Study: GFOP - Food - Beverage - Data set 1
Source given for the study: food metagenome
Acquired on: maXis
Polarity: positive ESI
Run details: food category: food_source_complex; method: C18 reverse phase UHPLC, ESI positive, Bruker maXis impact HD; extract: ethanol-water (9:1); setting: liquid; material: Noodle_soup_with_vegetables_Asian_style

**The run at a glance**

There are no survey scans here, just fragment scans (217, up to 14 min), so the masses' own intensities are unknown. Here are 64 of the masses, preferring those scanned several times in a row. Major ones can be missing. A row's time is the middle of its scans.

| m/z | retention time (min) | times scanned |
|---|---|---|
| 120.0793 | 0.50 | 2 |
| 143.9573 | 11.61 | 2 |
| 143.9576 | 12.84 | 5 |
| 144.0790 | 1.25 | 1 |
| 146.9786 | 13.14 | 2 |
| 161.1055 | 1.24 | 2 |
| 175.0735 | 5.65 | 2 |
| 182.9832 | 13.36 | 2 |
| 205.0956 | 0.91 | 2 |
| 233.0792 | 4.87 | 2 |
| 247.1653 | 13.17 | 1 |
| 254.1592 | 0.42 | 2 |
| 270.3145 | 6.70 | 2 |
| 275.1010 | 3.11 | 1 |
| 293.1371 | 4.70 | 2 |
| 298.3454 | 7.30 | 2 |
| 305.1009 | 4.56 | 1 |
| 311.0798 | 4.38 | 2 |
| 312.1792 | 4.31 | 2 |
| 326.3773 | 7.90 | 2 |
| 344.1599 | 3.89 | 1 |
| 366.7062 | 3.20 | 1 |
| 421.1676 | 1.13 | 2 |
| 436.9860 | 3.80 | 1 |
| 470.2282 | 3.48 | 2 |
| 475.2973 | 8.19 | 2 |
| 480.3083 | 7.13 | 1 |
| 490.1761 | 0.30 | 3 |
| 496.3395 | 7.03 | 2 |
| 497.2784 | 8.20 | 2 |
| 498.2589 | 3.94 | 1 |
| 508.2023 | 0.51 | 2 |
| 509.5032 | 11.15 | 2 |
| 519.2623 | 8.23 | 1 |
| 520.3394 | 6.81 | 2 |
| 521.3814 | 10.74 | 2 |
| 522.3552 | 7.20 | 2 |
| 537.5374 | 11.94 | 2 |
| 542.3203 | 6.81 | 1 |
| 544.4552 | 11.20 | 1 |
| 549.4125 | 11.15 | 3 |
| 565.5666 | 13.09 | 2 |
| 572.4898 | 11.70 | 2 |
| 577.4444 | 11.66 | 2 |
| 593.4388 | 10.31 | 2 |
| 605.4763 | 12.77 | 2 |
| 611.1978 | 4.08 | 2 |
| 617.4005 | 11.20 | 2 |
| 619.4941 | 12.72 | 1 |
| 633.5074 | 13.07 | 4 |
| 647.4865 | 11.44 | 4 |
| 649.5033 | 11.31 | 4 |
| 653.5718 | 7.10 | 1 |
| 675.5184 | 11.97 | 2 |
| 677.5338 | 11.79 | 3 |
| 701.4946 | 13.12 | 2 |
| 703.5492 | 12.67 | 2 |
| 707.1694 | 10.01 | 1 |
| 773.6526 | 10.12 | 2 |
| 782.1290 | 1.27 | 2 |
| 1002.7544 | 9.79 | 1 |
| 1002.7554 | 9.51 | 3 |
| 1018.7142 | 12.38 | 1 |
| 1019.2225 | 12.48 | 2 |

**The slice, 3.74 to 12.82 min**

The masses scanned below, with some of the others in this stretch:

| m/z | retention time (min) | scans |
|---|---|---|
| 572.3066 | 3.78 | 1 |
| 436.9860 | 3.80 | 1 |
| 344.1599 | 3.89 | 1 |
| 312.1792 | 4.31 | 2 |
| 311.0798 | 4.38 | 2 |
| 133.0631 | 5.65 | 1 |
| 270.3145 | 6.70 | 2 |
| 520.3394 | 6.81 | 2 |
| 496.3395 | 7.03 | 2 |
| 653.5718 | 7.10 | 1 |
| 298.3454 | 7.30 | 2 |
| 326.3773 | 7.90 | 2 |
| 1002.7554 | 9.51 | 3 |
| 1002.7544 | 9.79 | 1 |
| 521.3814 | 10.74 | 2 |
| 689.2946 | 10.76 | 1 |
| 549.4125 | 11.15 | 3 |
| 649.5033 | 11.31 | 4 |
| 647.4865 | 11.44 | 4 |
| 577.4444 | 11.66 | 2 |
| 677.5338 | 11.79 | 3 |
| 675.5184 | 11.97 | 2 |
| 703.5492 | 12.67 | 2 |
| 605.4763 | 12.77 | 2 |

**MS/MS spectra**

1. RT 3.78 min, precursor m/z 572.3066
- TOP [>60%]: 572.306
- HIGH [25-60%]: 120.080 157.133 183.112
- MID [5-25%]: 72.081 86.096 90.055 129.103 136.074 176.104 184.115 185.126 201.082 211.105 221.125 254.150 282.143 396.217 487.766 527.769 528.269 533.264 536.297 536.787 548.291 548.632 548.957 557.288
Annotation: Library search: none. Formula: undetermined. Fragments with one fitting formula: 129.103 C6H13N2O+, 90.055 C3H8NO2+, 86.096 C5H12N+, 72.081 C4H10N+. Possible markers: 86.096 (leucine or isoleucine immonium).

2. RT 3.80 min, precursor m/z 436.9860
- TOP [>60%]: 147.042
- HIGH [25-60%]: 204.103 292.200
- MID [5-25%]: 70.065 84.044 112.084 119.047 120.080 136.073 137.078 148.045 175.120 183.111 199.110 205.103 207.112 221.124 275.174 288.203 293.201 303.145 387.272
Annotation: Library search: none. Formula: undetermined. Fragments with one fitting formula: 120.080 C8H10N+, 84.044 C4H6NO+, 70.065 C4H8N+. Possible markers: 120.080 (phenylalanine immonium).

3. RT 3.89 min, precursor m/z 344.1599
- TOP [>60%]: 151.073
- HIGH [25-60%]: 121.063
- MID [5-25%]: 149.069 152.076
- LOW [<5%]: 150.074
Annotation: Likely COc1ccc(CNC(=O)C(=O)NCCc2ccccn2)c(OC)c1 (C18H21N3O4, [M+H]+).
Peak assignments:
151.073 C9H11O2+ (piece *Cc1ccc(OC)cc1OC)
149.069 C8H9N2O+ (piece *C(=O)NCCc1ccccn1)
121.063 C8H9O+ methoxybenzyl
Ranked candidates for C18H21N3O4 [M+H]+:
COc1ccc(CNC(=O)C(=O)NCCc2ccccn2)c(OC)c1: 75%
none of these: 25%

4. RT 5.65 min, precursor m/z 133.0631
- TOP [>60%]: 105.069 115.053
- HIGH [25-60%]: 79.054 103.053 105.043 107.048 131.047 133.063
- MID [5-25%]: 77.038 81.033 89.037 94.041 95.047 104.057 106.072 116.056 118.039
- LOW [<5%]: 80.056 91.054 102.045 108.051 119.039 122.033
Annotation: Tentative composition C9H9O+. This scan alone may not settle the call.
Peak assignments:
133.063 C9H9O+ precursor
115.053 C9H7+ (loss of H2O)
107.048 C7H7O+ (loss of C2H2)
105.069 C8H9+ (loss of CO)
103.053 C8H7+ (loss of CH2O)
95.047 C6H7O+ (loss of C3H2)
89.037 C7H5+ (loss of C2H4O)
81.033 C5H5O+ (loss of C4H4)
79.054 C6H7+ (loss of C3H2O)
77.038 C6H5+ (loss of C3H4O)

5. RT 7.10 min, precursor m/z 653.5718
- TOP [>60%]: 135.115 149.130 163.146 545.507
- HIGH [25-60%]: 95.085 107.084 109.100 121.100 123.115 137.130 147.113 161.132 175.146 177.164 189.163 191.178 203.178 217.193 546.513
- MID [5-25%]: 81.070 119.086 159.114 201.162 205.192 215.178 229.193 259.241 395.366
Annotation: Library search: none. Candidate ion formulas, none certain: C40H77O6+ 0.65. If right, neutral C40H76O6, [M+H]+. If C40H77O6+: peaks explained: 545.507 C33H69O5+, 259.241 C19H31+, 229.193 C17H25+, 217.193 C16H25+, 215.178 C16H23+, 205.192 C15H25+, 203.178 C15H23+, 201.162 C15H21+, 191.178 C14H23+, 189.163 C14H21+, 177.164 C13H21+, 175.146 C13H19+, 163.146 C12H19+, 161.132 C12H17+, 159.114 C12H15+, 149.130 C11H17+, 137.130 C10H17+, 135.115 C10H15+, 123.115 C9H15+, 121.100 C9H13+, 119.086 C9H11+, 109.100 C8H13+, 107.084 C8H11+, 95.085 C7H11+, 81.070 C6H9+.

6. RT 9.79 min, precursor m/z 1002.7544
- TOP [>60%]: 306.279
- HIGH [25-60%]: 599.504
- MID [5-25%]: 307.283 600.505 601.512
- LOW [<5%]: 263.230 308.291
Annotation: Ion C59H105NO9P+, likely [M+H]+ of C59H104NO9P; structure open. Class: Glycerophospholipids.
Peak assignments:
599.504 C39H67O4+
306.279 C20H36NO+

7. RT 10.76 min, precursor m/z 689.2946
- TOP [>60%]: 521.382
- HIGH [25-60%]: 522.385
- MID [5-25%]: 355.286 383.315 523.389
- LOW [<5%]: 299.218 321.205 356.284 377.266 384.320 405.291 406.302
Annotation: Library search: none. Formula: undetermined.

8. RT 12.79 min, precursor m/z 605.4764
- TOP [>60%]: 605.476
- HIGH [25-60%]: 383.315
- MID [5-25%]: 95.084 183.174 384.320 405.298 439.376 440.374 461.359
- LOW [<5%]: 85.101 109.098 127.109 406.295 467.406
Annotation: Ion C35H66NaO6+, likely [M+Na]+ of C35H66O6; structure open. Class: Glycerolipids. This scan alone may not settle the call.
Peak assignments:
605.476 C35H66NaO6+ precursor
461.359 C27H50NaO4+
405.298 C23H42NaO4+
383.315 C23H43O4+
183.174 C12H23O+
127.109 C8H15O+
85.101 C6H13+

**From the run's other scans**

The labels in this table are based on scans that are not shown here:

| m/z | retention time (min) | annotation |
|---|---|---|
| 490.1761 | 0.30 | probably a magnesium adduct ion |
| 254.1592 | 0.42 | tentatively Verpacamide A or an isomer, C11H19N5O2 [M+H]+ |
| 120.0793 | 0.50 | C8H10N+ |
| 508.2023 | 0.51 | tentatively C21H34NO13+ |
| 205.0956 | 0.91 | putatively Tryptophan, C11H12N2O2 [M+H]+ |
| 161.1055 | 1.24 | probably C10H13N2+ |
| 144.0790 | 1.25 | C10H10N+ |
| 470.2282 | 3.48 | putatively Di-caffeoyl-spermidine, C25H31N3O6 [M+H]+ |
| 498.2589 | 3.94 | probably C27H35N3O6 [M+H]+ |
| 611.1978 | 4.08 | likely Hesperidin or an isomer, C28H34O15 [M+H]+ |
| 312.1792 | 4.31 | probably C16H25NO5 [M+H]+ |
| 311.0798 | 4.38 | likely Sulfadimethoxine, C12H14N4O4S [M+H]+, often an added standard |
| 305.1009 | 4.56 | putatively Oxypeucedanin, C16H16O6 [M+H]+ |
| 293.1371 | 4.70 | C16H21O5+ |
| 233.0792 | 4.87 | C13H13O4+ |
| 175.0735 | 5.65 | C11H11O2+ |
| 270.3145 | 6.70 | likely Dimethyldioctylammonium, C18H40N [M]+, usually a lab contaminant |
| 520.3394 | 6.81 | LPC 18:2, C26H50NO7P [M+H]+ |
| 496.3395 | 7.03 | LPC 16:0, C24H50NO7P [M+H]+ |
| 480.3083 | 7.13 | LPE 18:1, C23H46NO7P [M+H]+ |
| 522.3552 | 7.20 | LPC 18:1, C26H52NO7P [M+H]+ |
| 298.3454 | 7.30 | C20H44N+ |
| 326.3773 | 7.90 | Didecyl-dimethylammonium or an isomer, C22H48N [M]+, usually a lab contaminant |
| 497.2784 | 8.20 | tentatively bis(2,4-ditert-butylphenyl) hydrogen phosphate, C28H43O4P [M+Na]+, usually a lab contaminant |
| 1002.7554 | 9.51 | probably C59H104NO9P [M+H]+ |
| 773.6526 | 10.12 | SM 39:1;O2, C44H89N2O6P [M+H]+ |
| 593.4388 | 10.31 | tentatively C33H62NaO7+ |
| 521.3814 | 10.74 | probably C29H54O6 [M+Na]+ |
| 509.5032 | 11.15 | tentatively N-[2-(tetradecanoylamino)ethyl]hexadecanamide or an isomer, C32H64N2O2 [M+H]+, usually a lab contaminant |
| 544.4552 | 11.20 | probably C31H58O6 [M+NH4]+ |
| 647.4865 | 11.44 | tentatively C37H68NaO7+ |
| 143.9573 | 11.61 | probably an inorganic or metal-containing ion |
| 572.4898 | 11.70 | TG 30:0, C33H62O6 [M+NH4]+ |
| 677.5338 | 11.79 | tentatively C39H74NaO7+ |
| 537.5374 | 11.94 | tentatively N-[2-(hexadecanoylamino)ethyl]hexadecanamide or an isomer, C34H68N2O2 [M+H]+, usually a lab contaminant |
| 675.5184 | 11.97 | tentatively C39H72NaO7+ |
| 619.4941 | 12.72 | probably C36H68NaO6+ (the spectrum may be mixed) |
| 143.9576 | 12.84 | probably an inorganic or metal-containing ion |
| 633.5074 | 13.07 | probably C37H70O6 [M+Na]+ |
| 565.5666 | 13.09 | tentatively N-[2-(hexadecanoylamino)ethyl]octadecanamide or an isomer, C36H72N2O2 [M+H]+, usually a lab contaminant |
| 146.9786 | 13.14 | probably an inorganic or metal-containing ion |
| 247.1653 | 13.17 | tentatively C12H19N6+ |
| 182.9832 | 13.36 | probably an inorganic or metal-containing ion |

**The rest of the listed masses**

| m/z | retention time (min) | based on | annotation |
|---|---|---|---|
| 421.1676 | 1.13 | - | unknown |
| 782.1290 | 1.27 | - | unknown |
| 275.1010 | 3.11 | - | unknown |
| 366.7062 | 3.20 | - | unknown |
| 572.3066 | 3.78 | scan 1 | unknown |
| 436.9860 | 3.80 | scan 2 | unknown |
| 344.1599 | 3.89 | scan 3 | likely COc1ccc(CNC(=O)C(=O)NCCc2ccccn2)c(OC)c1, C18H21N3O4 [M+H]+ |
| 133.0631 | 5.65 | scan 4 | tentatively C9H9O+ |
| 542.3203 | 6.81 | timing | probably [M+Na]+ of the molecule that gives 520.3394 (LPC 18:2) |
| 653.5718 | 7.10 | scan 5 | unknown |
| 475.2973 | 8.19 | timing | probably [M+H]+ of the molecule that gives 497.2784 (C28H43O4P), usually a lab contaminant |
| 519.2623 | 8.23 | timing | probably [M+2Na-H]+ of the molecule that gives 497.2784 (C28H43O4P), usually a lab contaminant |
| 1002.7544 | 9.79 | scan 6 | probably C59H104NO9P [M+H]+ |
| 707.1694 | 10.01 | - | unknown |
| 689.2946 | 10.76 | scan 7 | unknown |
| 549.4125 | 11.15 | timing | probably [M+Na]+ of the molecule that gives 544.4552 (C31H58O6) |
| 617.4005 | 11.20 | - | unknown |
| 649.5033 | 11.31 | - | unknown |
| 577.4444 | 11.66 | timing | probably [M+Na]+ of the molecule that gives 572.4898 (TG 30:0) |
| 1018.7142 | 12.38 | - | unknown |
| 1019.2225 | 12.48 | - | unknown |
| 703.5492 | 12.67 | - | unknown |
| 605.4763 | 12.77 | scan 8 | probably C35H66O6 [M+Na]+ |
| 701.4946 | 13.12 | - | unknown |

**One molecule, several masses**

- At 6.81 min, 2 masses probably come from one molecule, LPC 18:2 (C26H50NO7P): 520.3394 [M+H]+ and 542.3203 [M+Na]+.
- At 8.20 min, 3 masses probably come from one molecule, tentatively bis(2,4-ditert-butylphenyl) hydrogen phosphate (C28H43O4P), usually a lab contaminant: 497.2784 [M+Na]+, 475.2973 [M+H]+ and 519.2623 [M+2Na-H]+.
- At 11.20 min, 2 masses probably come from one molecule, C31H58O6: 544.4552 [M+NH4]+ and 549.4125 [M+Na]+.
- At 11.70 min, 2 masses probably come from one molecule, TG 30:0 (C33H62O6): 572.4898 [M+NH4]+ and 577.4444 [M+Na]+.